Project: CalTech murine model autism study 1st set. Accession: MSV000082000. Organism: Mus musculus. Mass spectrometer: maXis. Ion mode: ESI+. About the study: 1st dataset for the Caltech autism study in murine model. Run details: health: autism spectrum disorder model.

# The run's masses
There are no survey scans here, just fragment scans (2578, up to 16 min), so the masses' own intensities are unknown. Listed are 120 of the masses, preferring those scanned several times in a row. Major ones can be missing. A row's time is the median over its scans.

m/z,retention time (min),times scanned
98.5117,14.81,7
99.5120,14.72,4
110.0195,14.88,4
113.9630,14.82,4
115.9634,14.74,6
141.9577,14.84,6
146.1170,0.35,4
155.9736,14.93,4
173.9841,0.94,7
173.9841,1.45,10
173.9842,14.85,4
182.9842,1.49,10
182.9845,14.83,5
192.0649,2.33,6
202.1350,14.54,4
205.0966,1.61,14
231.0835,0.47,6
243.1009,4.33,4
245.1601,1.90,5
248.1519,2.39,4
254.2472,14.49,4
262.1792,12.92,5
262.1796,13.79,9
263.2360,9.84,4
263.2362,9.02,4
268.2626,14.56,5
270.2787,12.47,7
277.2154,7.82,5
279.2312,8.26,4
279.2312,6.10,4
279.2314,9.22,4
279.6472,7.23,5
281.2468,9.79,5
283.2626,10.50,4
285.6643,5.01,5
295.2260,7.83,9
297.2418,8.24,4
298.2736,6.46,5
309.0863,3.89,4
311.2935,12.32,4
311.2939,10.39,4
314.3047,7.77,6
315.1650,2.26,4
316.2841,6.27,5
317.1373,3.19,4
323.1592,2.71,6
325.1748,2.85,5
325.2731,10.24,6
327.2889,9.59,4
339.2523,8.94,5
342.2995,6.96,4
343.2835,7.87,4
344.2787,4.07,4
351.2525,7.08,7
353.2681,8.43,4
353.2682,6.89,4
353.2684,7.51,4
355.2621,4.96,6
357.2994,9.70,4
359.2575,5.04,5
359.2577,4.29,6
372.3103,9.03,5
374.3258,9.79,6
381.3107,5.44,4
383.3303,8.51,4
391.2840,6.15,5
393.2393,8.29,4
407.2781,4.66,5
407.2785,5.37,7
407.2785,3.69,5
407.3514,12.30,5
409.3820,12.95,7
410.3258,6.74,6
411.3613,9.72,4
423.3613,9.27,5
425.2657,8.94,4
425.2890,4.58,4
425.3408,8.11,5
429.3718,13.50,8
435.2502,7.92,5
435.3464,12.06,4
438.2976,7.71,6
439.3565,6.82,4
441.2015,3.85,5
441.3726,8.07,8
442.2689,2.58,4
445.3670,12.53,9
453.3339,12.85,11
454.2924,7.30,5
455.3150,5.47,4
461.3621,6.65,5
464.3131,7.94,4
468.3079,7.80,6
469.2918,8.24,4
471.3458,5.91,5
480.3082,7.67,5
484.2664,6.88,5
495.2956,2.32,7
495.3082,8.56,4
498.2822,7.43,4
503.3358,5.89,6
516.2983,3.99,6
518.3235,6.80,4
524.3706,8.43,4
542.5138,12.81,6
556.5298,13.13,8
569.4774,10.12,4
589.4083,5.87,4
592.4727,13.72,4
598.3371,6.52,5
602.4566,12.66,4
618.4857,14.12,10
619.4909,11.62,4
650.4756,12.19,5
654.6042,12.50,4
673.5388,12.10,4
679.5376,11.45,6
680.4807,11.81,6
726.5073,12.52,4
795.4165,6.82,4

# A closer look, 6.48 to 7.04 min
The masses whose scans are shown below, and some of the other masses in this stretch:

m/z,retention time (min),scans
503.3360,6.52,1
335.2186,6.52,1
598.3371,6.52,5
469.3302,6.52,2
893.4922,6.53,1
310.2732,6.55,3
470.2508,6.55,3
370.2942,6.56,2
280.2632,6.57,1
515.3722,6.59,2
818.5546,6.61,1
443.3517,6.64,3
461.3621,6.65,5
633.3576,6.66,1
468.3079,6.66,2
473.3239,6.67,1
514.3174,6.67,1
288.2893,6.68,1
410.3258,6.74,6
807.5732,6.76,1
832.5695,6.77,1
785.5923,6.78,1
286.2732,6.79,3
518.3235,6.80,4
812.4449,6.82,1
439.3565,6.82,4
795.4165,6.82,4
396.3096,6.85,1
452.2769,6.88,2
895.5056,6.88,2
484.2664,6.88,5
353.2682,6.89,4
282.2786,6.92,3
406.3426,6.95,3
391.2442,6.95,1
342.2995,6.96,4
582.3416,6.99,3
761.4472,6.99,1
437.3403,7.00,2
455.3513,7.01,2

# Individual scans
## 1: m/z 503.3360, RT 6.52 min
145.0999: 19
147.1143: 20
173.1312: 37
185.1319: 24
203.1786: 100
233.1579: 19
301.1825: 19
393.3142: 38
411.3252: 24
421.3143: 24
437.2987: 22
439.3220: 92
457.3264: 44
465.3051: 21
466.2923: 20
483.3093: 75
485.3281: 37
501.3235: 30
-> [M+H]+ of C30H46O6; best candidate, uncertain: Medicagenic acid, CC1(C)CCC2(C(=O)O)CCC3(C)C(=CCC4C5(C)CC(O)C(O)C(C)(C(=O)O)C5CCC43C)C2C1.

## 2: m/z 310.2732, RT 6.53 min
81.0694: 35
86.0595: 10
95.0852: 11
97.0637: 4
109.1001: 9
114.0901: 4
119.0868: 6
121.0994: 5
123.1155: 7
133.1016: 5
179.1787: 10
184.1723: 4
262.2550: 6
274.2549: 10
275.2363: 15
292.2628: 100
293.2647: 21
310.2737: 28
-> The ion is C19H36NO2+. Confidence 1.00.
Assigned peaks: 310.2737 C19H36NO2+ (precursor); 292.2628 C19H34NO+; 275.2363 C19H31O+; 179.1787 C13H23+; 133.1016 C10H13+; 123.1155 C9H15+; 114.0901 C6H12NO+; 109.1001 C8H13+; 97.0637 C6H9O+; 95.0852 C7H11+; 86.0595 C4H8NO+; 81.0694 C6H9+

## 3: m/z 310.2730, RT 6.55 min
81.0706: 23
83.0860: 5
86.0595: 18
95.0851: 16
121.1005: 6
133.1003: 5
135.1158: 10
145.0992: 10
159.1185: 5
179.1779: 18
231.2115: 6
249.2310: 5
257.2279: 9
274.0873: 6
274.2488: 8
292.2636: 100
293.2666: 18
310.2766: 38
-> The ion is C19H36NO2+. This scan alone may not settle the call.

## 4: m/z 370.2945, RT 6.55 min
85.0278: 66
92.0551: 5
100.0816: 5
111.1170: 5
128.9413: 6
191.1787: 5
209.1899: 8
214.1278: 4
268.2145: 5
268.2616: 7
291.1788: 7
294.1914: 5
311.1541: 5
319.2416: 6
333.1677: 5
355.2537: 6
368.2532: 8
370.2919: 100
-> The ion is C21H40NO4+. Confidence 0.98.
Assigned peaks: 370.2919 C21H40NO4+ (precursor); 268.2616 C17H34NO+; 209.1899 C14H25O+; 191.1787 C14H23+; 111.1170 C8H15+; 85.0278 C4H5O2+

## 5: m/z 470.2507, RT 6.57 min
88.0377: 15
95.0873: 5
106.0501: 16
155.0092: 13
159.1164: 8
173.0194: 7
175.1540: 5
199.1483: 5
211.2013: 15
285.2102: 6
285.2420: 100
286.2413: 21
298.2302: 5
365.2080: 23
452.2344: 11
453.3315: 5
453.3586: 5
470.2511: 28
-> A weak lead: LPS 14:0, C20H40NO9P, [M+H]+. Confidence 0.62.
Assigned peaks: 470.2511 C20H41NO9P+ (precursor); 365.2080 C17H34O6P+; 285.2420 C17H33O3+; 173.0194 C3H10O6P+; 159.1164 C12H15+; 155.0092 C3H8O5P+; 106.0501 C3H8NO3+

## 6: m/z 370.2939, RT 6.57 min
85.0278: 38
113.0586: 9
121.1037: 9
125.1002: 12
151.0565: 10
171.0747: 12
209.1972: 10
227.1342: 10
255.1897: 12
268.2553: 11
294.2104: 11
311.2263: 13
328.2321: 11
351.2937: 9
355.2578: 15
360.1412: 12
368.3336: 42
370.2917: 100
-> Tentative composition C21H40NO4+.

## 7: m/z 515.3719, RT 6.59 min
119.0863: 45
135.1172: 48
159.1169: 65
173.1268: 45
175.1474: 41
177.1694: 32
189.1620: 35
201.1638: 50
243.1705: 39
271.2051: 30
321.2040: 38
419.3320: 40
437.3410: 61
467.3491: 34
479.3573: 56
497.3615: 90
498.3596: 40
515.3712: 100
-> The ion is C32H51O5+.

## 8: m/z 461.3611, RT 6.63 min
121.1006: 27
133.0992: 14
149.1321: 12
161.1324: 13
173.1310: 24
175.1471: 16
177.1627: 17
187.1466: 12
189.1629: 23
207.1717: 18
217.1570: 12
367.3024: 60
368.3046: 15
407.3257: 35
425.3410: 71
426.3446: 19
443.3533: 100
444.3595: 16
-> C29H49O4+; most likely C29H48O4 as [M+H]+. No structure assigned.

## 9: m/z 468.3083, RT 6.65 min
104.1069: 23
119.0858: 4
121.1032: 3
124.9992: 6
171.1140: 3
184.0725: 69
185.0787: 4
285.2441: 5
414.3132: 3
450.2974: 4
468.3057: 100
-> Level 3: LPC 14:0 | C22H46NO7P | [M+H]+.
Assigned peaks: 468.3057 C22H47NO7P+ (precursor); 450.2974 C22H45NO6P+; 184.0725 C5H15NO4P+; 124.9992 C2H6O4P+; 119.0858 C9H11+; 104.1069 C5H14NO+

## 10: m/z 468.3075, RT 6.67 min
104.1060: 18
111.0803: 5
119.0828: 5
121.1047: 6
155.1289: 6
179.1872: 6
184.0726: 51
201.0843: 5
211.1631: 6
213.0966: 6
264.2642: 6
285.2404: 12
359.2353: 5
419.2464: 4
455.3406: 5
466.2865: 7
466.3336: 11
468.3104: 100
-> [M+H]+ of LPC 14:0, C22H46NO7P (rule-based lipid annotation). Branching and the place of the chain on the backbone are not determined.
Assigned peaks: 468.3104 C22H47NO7P+ (precursor); 285.2404 C17H33O3+; 184.0726 C5H15NO4P+; 111.0803 C7H11O+; 104.1060 C5H14NO+

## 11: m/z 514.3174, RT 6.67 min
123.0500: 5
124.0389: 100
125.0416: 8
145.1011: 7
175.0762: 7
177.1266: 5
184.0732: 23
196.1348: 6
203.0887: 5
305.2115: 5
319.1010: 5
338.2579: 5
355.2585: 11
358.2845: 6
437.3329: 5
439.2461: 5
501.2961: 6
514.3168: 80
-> By mass alone: 145.1011 C11H13+, 124.0389 C6H6NO2+. No confident formula. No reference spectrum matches.

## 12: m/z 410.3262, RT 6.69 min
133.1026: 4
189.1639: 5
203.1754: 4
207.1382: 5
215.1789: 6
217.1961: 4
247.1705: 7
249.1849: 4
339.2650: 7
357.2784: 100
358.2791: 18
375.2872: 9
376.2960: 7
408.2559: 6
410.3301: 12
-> The ion is C24H44NO4+. Confidence 0.99.
Ranked candidates for C24H40O4 [M+NH4]+: Deoxycholic acid, CC(CCC(=O)O)C1CCC2C3CCC4CC(O)CCC4(C)C3CC(O)C12C: 0.07; Hyodeoxycholic acid, CC(CCC(=O)O)C1CCC2C3CC(O)C4CC(O)CCC4(C)C3CCC12C: 0.05; ChenoDeoxyCholic acid, CC(CCC(=O)O)C1CCC2C3C(O)CC4CC(O)CCC4(C)C3CCC12C: 0.04; something else: 0.84
Assigned peaks: 375.2872 C24H39O3+; 357.2784 C24H37O2+; 215.1789 C16H23+; 189.1639 C14H21+

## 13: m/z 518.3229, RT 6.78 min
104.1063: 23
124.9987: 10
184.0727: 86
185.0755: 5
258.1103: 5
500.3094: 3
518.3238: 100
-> LPC 18:3, C26H48NO7P, [M+H]+; lysophosphatidylcholine by its class-specific fragments.
Assigned peaks: 518.3238 C26H49NO7P+ (precursor); 500.3094 C26H47NO6P+; 184.0727 C5H15NO4P+; 124.9987 C2H6O4P+; 104.1063 C5H14NO+

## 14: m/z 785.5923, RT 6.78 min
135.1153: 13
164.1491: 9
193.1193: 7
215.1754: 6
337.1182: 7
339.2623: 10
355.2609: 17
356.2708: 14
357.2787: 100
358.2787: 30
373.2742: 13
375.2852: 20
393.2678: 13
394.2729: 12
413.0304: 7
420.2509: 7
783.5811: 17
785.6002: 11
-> The ion is C48H81O8+.

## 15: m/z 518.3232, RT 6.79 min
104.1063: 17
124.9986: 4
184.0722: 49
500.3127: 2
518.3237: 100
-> [M+H]+ of LPC 18:3, C26H48NO7P (rule-based lipid annotation).
Assigned peaks: 500.3127 C26H47NO6P+; 184.0722 C5H15NO4P+; 124.9986 C2H6O4P+; 104.1063 C5H14NO+

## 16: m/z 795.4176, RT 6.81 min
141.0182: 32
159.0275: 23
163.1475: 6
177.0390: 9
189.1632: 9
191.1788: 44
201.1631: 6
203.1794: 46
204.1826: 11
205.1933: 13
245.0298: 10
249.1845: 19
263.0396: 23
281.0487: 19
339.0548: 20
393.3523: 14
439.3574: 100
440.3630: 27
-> Tentative composition C41H63O15+. Confidence 0.90.
Assigned peaks: 339.0548 C11H15O12+; 281.0487 C9H13O10+; 263.0396 C9H11O9+; 249.1845 C16H25O2+; 205.1933 C15H25+; 203.1794 C15H23+; 201.1631 C15H21+; 191.1788 C14H23+; 189.1632 C14H21+; 177.0390 C6H9O6+; 163.1475 C12H19+; 159.0275 C6H7O5+; 141.0182 C6H5O4+

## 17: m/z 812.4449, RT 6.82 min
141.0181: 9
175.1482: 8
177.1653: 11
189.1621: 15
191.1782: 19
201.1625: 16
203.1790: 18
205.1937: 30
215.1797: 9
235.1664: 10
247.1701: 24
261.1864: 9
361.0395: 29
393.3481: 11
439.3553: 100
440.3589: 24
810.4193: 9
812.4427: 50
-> Tentatively Betavulgaroside IV, CC1(C)CCC2(C(=O)O)CCC3(C)C(=CCC4C5(C)CCC(OC6OC(C(=O)O)C(O)C(OC(OCC(=O)O)C(O)C(=O)O)C6O)C(C)(C)C5CCC43C)C2C1 or a related isomer (C41H62O15, [M+NH4]+). Confidence 0.50.
Ranked candidates for C41H62O15 [M+NH4]+: Betavulgaroside IV, CC1(C)CCC2(C(=O)O)CCC3(C)C(=CCC4C5(C)CCC(OC6OC(C(=O)O)C(O)C(OC(OCC(=O)O)C(O)C(=O)O)C6O)C(C)(C)C5CCC43C)C2C1: 0.43; CC1C(OC2OC(C(=O)O)C(O)C(O)C2OC2OC(C(=O)O)C(O)C(O)C2O)CCC2(C)C1CCC1(C)C2CC=C2C3CC(C)(C(=O)O)CCC3(C)CCC21C: 0.07; something else: 0.50
Assigned peaks: 812.4427 C41H66NO15+ (precursor); 439.3553 C30H47O2+; 361.0395 C13H13O12+; 205.1937 C15H25+; 203.1790 C15H23+; 201.1625 C15H21+; 191.1782 C14H23+; 189.1621 C14H21+; 175.1482 C13H19+; 141.0181 C6H5O4+

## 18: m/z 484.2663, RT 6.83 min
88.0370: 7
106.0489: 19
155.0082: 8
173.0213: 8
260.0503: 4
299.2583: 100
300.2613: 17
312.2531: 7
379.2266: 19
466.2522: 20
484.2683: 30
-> Tentative composition C21H43NO9P+. This scan alone may not settle the call.

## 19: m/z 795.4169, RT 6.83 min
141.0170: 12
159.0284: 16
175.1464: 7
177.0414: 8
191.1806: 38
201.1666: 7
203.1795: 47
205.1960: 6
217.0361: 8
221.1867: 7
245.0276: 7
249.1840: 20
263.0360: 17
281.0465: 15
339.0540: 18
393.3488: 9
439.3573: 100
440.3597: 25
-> Comes out with scan 17, and the two masses fit one molecule, C41H62O15, as [M+NH4]+ there and [M+H]+ here. So this ion is probably C41H63O15+.

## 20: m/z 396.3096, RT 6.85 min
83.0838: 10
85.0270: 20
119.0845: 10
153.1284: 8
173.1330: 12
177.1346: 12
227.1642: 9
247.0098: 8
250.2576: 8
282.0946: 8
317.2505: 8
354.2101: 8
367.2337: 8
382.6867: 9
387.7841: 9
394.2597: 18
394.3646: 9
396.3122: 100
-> By mass alone: 119.0845 C9H11+. No confident formula. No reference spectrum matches.

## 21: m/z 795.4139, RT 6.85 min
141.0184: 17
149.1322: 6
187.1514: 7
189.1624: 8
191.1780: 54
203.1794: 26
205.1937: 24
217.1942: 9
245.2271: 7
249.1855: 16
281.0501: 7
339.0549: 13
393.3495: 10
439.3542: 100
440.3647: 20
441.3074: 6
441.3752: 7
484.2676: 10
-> Elutes with scan 17, and the two masses fit one molecule, C41H62O15, as [M+NH4]+ there and [M+H]+ here. The ion is then C41H63O15+.
Ranked candidates for C41H62O15 [M+H]+: Betavulgaroside IV, CC1(C)CCC2(C(=O)O)CCC3(C)C(=CCC4C5(C)CCC(OC6OC(C(=O)O)C(O)C(OC(OCC(=O)O)C(O)C(=O)O)C6O)C(C)(C)C5CCC43C)C2C1: 0.38; something else: 0.62
Assigned peaks: 440.3647 C30H48O2+•; 439.3542 C30H47O2+; 393.3495 C29H45+; 339.0549 C11H15O12+; 281.0501 C9H13O10+; 217.1942 C16H25+; 205.1937 C15H25+; 203.1794 C15H23+; 191.1780 C14H23+; 189.1624 C14H21+; 149.1322 C11H17+; 141.0184 C6H5O4+

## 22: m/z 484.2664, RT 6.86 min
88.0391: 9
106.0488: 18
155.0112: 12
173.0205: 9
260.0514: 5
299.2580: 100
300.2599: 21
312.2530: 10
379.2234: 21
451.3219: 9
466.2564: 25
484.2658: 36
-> The ion is C21H43NO9P+.

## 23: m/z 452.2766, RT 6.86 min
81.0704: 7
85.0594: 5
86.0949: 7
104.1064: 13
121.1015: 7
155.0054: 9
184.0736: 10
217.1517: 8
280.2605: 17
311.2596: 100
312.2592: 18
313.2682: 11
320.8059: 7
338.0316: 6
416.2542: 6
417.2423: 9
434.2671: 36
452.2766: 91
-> The ion is C21H43NO7P+.

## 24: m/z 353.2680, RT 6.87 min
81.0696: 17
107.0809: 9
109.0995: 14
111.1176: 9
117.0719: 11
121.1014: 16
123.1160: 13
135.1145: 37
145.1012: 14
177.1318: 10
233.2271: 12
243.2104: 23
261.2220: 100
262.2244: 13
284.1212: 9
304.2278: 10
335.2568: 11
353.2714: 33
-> The ion is C21H37O4+.

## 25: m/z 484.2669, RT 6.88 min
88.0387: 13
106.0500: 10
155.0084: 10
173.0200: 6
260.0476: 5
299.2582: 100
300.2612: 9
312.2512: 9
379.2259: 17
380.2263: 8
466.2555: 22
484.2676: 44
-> The ion is C21H43NO9P+.

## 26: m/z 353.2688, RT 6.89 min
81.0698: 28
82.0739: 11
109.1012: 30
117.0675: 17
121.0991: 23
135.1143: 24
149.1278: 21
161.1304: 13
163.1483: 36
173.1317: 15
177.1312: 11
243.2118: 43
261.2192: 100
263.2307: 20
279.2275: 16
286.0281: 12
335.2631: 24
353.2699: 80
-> By mass alone: 149.1278 C6H17N2O2+, 109.1012 C8H13+, 81.0698 C6H9+. No confident formula. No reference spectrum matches.

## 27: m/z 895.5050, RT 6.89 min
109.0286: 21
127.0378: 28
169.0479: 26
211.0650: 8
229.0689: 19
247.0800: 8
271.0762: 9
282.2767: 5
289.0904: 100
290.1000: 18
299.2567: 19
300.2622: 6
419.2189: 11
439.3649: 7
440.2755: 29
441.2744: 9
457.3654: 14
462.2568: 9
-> Tentative composition C47H75O16+. Confidence 0.58.
Assigned peaks: 457.3654 C30H49O3+; 440.2755 C24H40O7+•; 419.2189 C27H31O4+; 299.2567 C18H35O3+; 289.0904 C12H17O8+; 247.0800 C10H15O7+; 229.0689 C10H13O6+; 169.0479 C8H9O4+; 127.0378 C6H7O3+; 109.0286 C6H5O2+

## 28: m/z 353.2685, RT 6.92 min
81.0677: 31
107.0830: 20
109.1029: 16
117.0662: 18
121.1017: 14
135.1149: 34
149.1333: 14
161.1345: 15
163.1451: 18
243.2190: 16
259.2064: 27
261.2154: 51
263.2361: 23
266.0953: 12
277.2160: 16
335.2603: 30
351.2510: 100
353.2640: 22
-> The ion is C21H37O4+.

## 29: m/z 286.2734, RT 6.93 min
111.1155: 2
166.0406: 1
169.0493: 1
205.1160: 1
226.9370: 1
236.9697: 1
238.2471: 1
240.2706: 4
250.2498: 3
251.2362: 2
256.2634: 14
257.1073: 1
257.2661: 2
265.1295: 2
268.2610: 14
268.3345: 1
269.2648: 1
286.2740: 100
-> The ion is C17H36NO2+. This scan alone may not settle the call.

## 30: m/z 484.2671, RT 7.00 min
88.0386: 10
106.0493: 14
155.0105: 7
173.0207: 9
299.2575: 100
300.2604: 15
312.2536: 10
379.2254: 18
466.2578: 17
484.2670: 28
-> A weak lead: LPS 15:0, C21H42NO9P, [M+H]+. Confidence 0.54.
Assigned peaks: 484.2670 C21H43NO9P+ (precursor); 299.2575 C18H35O3+; 173.0207 C3H10O6P+; 155.0105 C3H8O5P+; 106.0493 C3H8NO3+; 88.0386 C3H6NO2+

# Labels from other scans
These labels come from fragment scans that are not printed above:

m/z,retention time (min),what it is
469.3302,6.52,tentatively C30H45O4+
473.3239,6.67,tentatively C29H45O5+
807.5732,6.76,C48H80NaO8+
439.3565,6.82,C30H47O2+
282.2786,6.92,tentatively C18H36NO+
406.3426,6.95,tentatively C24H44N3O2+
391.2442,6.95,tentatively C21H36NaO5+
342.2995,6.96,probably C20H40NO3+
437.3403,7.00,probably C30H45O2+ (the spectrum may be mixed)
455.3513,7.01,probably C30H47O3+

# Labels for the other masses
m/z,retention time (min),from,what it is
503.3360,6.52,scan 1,"tentatively Medicagenic acid, C30H46O6 [M+H]+"
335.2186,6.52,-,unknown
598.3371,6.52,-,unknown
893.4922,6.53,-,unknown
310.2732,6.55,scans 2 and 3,C19H36NO2+
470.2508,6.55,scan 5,"tentatively LPS 14:0, C20H40NO9P [M+H]+"
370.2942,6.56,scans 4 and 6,C21H40NO4+
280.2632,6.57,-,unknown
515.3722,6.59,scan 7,probably C32H51O5+
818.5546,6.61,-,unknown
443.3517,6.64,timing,probably [M+H-H2O]+ of the molecule that gives 461.3621 (C29H48O4)
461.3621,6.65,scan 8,probably C29H48O4 [M+H]+
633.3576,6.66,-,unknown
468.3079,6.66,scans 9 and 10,"LPC 14:0, C22H46NO7P [M+H]+"
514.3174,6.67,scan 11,unknown
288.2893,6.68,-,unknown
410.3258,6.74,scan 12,C24H44NO4+
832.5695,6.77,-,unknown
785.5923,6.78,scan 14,probably C48H81O8+
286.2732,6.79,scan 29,probably C17H36NO2+
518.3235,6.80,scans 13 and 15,"LPC 18:3, C26H48NO7P [M+H]+"
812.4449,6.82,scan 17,"tentatively Betavulgaroside IV or an isomer, C41H62O15 [M+NH4]+"
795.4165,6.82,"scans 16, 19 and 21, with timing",probably [M+H]+ of the molecule that gives 812.4449 (tentatively Betavulgaroside IV or an isomer)
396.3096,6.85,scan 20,unknown
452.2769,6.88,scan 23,probably C21H43NO7P+
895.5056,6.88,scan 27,tentatively C47H75O16+
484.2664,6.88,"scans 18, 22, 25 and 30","tentatively LPS 15:0, C21H42NO9P [M+H]+"
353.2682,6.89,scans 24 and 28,probably C21H37O4+
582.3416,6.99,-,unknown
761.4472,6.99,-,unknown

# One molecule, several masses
- At 6.65 min, 2 masses probably come from one molecule, C29H48O4: 461.3621 [M+H]+ and 443.3517 [M+H-H2O]+.
- At 6.82 min, 2 masses probably come from one molecule, tentatively Betavulgaroside IV or an isomer (C41H62O15): 812.4449 [M+NH4]+ and 795.4165 [M+H]+.